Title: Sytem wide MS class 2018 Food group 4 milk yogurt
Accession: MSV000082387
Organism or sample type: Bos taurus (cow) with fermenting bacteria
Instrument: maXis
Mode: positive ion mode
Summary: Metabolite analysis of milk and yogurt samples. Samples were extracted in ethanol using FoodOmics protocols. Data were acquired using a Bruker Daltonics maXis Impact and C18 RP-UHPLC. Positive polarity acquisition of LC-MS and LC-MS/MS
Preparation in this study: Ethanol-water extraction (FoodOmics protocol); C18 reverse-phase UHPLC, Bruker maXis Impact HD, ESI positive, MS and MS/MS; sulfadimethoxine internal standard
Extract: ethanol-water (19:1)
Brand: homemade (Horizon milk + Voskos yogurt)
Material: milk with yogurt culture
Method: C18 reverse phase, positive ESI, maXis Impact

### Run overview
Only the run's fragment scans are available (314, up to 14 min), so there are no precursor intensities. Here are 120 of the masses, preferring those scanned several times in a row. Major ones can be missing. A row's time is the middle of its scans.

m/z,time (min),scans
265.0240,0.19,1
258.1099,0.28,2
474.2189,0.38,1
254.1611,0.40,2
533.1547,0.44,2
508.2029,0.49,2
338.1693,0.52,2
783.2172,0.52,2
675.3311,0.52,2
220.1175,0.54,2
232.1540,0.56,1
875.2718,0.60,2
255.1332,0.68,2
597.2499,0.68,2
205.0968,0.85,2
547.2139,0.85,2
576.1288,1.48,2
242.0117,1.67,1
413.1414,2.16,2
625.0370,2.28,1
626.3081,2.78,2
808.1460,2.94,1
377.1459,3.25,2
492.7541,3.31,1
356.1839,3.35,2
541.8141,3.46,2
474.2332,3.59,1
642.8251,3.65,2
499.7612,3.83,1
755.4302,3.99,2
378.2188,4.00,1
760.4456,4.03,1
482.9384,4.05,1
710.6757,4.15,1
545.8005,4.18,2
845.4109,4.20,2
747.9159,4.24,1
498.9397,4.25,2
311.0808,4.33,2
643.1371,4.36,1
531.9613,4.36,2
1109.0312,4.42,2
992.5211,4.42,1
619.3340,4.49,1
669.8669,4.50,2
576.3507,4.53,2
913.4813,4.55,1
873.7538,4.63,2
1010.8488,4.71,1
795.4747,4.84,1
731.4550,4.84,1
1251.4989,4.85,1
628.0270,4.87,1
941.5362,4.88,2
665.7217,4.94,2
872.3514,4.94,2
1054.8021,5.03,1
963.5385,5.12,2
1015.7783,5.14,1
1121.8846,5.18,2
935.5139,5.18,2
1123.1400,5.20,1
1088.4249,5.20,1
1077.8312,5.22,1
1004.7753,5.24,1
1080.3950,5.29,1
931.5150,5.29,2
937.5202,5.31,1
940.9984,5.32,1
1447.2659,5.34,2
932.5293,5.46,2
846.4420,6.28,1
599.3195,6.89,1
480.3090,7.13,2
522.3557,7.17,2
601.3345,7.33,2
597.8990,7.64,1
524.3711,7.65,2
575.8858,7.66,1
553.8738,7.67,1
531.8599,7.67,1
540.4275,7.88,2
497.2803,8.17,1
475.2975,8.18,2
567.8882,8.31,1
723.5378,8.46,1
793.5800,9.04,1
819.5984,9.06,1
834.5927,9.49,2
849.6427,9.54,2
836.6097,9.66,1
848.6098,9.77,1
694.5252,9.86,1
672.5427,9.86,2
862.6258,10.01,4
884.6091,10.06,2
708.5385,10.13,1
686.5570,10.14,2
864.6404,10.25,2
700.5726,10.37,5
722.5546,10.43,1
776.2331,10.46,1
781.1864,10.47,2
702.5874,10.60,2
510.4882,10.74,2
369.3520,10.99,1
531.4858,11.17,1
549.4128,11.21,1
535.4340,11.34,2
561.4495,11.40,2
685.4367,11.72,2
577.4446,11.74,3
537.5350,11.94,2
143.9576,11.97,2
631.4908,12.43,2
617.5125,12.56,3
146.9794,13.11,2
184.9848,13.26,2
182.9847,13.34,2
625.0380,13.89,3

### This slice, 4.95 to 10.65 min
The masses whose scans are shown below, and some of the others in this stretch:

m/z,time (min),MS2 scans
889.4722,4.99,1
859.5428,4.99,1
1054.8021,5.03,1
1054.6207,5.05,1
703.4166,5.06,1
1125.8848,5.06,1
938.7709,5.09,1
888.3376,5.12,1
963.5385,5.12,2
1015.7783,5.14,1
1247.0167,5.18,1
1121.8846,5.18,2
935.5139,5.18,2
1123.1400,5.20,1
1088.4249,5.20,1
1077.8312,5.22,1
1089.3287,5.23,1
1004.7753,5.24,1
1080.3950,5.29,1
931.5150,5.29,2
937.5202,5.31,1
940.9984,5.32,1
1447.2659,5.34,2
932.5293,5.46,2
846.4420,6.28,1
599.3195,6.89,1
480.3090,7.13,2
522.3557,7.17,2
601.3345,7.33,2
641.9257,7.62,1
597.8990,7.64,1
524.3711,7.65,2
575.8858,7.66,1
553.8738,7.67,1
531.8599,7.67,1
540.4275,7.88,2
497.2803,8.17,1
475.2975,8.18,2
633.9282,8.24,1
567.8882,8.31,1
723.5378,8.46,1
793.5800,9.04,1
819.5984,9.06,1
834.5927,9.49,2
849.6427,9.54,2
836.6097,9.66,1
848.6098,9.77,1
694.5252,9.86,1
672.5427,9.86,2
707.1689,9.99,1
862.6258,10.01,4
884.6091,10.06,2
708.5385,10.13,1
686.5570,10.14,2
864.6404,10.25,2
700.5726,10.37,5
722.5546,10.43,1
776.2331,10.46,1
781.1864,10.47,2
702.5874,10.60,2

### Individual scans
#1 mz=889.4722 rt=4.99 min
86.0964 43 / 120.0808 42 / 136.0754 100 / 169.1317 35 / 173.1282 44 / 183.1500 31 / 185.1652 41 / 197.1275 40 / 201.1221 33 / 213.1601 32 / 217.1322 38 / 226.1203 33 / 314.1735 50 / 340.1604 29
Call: Small ions: 136.0754 C8H10NO+, 120.0808 C8H10N+, 86.0964 C5H12N+. No confident formula. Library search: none.

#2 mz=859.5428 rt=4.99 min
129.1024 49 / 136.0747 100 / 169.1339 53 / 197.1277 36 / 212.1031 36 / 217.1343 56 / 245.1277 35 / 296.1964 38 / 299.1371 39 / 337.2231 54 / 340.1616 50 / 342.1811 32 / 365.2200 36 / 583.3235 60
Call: Small ions: 129.1024 C6H13N2O+. No confident formula. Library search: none.

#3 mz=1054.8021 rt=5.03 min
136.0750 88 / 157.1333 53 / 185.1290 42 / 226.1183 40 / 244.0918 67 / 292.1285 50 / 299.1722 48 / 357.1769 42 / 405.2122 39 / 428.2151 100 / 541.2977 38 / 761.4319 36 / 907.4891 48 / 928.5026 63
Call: Small ions: 157.1333 C8H17N2O+, 136.0750 C8H10NO+. No confident formula. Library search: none.

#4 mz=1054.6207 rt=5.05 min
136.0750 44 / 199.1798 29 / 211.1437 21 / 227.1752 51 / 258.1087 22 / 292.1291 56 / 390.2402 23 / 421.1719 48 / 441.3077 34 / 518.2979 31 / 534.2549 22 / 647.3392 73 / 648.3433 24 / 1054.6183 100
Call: Small ions: 136.0750 C8H10NO+. No confident formula. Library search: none.

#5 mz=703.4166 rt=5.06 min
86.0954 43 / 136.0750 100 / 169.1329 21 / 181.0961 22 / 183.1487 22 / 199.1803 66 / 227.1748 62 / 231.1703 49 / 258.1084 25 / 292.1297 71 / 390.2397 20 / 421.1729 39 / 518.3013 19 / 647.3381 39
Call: Small ions: 169.1329 C9H17N2O+, 136.0750 C8H10NO+, 86.0954 C5H12N+. No confident formula. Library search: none.

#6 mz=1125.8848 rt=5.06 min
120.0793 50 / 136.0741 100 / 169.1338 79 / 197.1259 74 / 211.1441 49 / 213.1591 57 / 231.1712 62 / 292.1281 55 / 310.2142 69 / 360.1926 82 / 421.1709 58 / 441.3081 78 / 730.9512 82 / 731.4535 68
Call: No confident formula. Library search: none.

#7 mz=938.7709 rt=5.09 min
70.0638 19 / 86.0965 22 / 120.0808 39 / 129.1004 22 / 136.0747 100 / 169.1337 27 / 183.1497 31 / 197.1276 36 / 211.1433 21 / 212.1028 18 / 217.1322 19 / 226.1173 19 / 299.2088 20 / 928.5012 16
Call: Small ions: 120.0808 C8H10N+, 86.0965 C5H12N+. No confident formula. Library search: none.

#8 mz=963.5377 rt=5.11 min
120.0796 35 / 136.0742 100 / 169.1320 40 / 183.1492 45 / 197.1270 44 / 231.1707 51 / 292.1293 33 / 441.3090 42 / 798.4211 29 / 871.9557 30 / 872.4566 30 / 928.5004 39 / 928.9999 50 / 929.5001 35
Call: Small ions: 120.0796 C8H10N+. No confident formula. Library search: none.

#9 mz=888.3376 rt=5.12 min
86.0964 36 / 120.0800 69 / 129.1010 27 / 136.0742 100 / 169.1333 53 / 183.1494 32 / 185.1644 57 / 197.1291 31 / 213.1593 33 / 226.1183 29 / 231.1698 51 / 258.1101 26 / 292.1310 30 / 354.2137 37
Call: Small ions: 169.1333 C9H17N2O+, 120.0800 C8H10N+, 86.0964 C5H12N+. No confident formula. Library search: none.

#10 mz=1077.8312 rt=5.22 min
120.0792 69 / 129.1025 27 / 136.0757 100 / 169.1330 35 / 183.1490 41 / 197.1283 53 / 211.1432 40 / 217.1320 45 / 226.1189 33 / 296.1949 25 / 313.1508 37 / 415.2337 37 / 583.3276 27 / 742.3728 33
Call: Small ions: 169.1330 C9H17N2O+, 136.0757 C8H10NO+. No confident formula. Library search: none.

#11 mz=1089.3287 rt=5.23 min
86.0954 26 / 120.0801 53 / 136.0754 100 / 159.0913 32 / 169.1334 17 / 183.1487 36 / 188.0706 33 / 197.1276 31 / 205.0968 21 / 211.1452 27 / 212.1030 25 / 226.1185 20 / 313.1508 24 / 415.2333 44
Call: Small ions: 169.1334 C9H17N2O+, 159.0913 C10H11N2+, 136.0754 C8H10NO+, 120.0801 C8H10N+, 86.0954 C5H12N+. No confident formula. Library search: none.

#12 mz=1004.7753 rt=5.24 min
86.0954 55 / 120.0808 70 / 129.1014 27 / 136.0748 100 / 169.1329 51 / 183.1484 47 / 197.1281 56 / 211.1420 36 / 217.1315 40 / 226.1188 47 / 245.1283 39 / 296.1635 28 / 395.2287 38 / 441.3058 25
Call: Small ions: 169.1329 C9H17N2O+, 120.0808 C8H10N+, 86.0954 C5H12N+. No confident formula. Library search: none.

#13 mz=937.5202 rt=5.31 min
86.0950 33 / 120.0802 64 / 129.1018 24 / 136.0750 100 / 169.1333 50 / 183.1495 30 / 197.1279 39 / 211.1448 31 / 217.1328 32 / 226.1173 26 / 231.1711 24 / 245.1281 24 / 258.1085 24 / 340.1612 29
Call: Small ions: 169.1333 C9H17N2O+, 136.0750 C8H10NO+, 129.1018 C6H13N2O+, 120.0802 C8H10N+. No confident formula. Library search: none.

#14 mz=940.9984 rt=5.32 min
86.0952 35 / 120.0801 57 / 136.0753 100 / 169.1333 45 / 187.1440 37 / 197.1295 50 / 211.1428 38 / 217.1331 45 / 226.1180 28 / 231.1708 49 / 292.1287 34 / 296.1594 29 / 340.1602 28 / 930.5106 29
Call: Small ions: 169.1333 C9H17N2O+, 136.0753 C8H10NO+, 120.0801 C8H10N+, 86.0952 C5H12N+. No confident formula. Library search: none.

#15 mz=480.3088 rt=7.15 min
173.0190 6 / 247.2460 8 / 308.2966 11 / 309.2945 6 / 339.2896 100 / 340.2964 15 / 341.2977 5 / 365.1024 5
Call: Lipid: LPE 18:1 (C23H46NO7P, [M+H]+).

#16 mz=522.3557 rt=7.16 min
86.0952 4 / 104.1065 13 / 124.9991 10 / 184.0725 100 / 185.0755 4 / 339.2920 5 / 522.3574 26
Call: Level 3: LPC 18:1 | C26H52NO7P | [M+H]+. Double-bond position and branching are not determined.
Assigned peaks:
- 86.0952 C5H12N+
- 104.1065 C5H14NO+
- 124.9991 C2H6O4P+
- 184.0725 C5H15NO4P+
- 522.3574 precursor

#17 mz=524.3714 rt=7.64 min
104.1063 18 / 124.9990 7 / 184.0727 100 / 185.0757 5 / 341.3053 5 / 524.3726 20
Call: LPC 18:0, C26H54NO7P, [M+H]+; lysophosphatidylcholine by its class-specific fragments. The spectrum gives chain length, not branching or attachment site.
Assigned peaks:
- 104.1063 C5H14NO+
- 124.9990 C2H6O4P+
- 184.0727 C5H15NO4P+
- 524.3726 precursor

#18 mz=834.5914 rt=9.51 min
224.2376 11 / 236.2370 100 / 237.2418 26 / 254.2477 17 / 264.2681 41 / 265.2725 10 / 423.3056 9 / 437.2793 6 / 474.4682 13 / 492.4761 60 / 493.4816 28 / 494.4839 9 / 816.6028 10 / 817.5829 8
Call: C44H84NO13+; most likely C44H83NO13 as [M+H]+. No structure assigned. Estimated probability 0.96. Class: Sphingolipids.
Assigned peaks:
- 236.2370 C16H30N+
- 254.2477 C16H32NO+
- 264.2681 C18H34N+
- 492.4761 C32H62NO2+

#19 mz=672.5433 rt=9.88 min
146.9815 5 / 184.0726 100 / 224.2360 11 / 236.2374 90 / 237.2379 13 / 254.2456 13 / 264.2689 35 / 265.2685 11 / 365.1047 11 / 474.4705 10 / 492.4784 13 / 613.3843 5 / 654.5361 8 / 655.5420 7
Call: HexCer 32:1;O2, C38H73NO8, [M+H]+; hexosylceramide by its class-specific fragments.
Assigned peaks:
- 224.2360 C15H30N+
- 254.2456 C16H32NO+

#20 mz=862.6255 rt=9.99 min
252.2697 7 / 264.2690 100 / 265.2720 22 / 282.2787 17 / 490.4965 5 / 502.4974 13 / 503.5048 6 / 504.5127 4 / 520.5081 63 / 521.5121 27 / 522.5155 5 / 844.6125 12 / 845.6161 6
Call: Lipid Hex2Cer 18:1;O2/16:0 (C46H87NO13, [M+H]+), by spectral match. Double-bond positions are not determined.
Assigned peaks:
- 282.2787 C18H36NO+
- 490.4965 C33H64NO+
- 502.4974 C34H64NO+
- 504.5127 C34H66NO+
- 520.5081 C34H66NO2+
- 844.6125 C46H86NO12+ (H2O lost)

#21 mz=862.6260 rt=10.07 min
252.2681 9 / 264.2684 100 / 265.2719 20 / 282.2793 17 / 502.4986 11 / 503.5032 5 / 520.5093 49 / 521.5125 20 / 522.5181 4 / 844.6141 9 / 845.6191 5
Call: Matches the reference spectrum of Hex2Cer 18:1;O2/16:0: C46H87NO13, ion [M+H]+.
Assigned peaks:
- 252.2681 C17H34N+
- 264.2684 C18H34N+
- 844.6141 C46H86NO12+ (H2O lost)

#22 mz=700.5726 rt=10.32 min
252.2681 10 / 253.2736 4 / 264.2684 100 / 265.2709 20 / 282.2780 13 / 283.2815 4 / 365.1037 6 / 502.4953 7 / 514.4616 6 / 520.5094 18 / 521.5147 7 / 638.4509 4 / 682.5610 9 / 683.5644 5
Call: Fragments are those of a hexosylceramide. Mass fits HexCer 18:1;O2/16:0, C40H77NO8, as [M+H]+.
Assigned peaks:
- 252.2681 C17H34N+
- 264.2684 C18H34N+
- 282.2780 C18H36NO+
- 502.4953 C34H64NO+
- 682.5610 C40H76NO7+ (H2O lost)

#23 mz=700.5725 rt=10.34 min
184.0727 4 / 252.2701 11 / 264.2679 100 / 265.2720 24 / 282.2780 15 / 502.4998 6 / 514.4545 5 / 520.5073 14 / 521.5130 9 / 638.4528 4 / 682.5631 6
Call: The fragments point to hexosylceramide: HexCer 18:1;O2/16:0, C40H77NO8, [M+H]+. Double-bond positions are not determined.
Assigned peaks:
- 264.2679 C18H34N+
- 282.2780 C18H36NO+
- 520.5073 C34H66NO2+

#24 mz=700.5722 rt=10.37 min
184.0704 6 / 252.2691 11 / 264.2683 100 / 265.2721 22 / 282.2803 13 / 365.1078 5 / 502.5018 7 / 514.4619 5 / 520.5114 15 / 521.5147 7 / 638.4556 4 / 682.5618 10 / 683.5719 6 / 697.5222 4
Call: Lipid: HexCer 18:1;O2/16:0 (C40H77NO8, [M+H]+). Double-bond positions are not determined.
Assigned peaks:
- 264.2683 C18H34N+

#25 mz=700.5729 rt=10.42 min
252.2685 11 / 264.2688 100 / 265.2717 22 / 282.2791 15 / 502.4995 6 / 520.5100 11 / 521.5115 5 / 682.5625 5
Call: Fragments are those of a hexosylceramide. Mass fits HexCer 18:1;O2/16:0, C40H77NO8, as [M+H]+.
Assigned peaks:
- 252.2685 C17H34N+

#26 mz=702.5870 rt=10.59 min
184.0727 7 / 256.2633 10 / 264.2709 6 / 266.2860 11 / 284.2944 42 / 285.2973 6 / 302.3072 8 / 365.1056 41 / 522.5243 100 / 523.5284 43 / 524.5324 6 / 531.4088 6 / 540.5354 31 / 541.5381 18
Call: C40H80NO8+; most likely C40H79NO8 as [M+H]+. No structure assigned. Estimated probability 0.99.
Assigned peaks:
- 256.2633 C16H34NO+
- 284.2944 C18H38NO+
- 522.5243 C34H68NO2+

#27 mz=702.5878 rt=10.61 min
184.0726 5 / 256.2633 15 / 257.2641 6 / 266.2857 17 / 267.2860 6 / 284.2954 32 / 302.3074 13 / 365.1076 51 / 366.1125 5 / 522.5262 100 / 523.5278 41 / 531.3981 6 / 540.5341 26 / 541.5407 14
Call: The ion is C40H80NO8+. This scan alone may not settle the call.

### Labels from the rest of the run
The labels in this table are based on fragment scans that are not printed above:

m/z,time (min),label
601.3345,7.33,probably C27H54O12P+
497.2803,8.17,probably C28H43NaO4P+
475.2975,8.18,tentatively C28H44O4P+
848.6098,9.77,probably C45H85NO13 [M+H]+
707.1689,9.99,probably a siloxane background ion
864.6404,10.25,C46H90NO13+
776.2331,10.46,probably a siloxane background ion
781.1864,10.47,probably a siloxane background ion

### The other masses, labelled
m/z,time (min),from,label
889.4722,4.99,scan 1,unknown
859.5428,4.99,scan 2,unknown
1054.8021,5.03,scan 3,unknown
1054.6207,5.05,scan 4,unknown
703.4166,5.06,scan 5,unknown
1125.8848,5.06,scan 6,unknown
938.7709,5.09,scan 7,unknown
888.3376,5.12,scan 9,unknown
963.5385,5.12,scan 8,unknown
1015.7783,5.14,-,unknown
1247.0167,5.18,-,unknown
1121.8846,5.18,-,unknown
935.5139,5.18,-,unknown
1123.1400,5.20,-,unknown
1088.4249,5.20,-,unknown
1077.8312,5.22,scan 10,unknown
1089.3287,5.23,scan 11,unknown
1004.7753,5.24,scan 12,unknown
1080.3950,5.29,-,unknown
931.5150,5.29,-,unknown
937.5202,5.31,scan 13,unknown
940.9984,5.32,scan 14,unknown
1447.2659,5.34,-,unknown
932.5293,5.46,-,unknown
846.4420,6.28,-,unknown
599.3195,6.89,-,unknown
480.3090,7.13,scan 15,"LPE 18:1, C23H46NO7P [M+H]+"
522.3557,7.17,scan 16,"LPC 18:1, C26H52NO7P [M+H]+"
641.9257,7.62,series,"probably a PEG-type polymer or detergent, in a series with steps of C2H4O"
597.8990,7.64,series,"probably a PEG-type polymer or detergent, in a series with steps of C2H4O"
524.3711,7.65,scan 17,"LPC 18:0, C26H54NO7P [M+H]+"
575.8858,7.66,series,"probably a PEG-type polymer or detergent, in a series with steps of C2H4O"
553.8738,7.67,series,"probably a PEG-type polymer or detergent, in a series with steps of C2H4O"
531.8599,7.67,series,"probably a PEG-type polymer or detergent, in a series with steps of C2H4O"
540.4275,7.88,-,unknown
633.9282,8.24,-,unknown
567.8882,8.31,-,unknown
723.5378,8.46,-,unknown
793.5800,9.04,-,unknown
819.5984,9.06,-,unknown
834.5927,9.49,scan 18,probably C44H83NO13 [M+H]+
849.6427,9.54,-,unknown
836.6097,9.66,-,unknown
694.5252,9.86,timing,probably [M+Na]+ of the molecule that gives 672.5427 (HexCer 32:1;O2)
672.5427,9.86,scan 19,"HexCer 32:1;O2, C38H73NO8 [M+H]+"
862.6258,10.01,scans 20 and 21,"putatively Hex2Cer 18:1;O2/16:0, C46H87NO13 [M+H]+"
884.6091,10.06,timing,probably [M+Na]+ of the molecule that gives 862.6258 (putatively Hex2Cer 18:1;O2/16:0)
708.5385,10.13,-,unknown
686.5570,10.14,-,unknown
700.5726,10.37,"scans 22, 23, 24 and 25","HexCer 18:1;O2/16:0, C40H77NO8 [M+H]+"
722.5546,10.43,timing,probably [M+Na]+ of the molecule that gives 700.5726 (HexCer 18:1;O2/16:0)
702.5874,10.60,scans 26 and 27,probably C40H79NO8 [M+H]+

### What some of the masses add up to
- At 9.86 min, 2 masses probably come from one molecule, HexCer 32:1;O2 (C38H73NO8): 672.5427 [M+H]+ and 694.5252 [M+Na]+.
- At 10.01 min, 2 masses probably come from one molecule, putatively Hex2Cer 18:1;O2/16:0 (C46H87NO13): 862.6258 [M+H]+ and 884.6091 [M+Na]+.
- At 10.37 min, 2 masses probably come from one molecule, HexCer 18:1;O2/16:0 (C40H77NO8): 700.5726 [M+H]+ and 722.5546 [M+Na]+.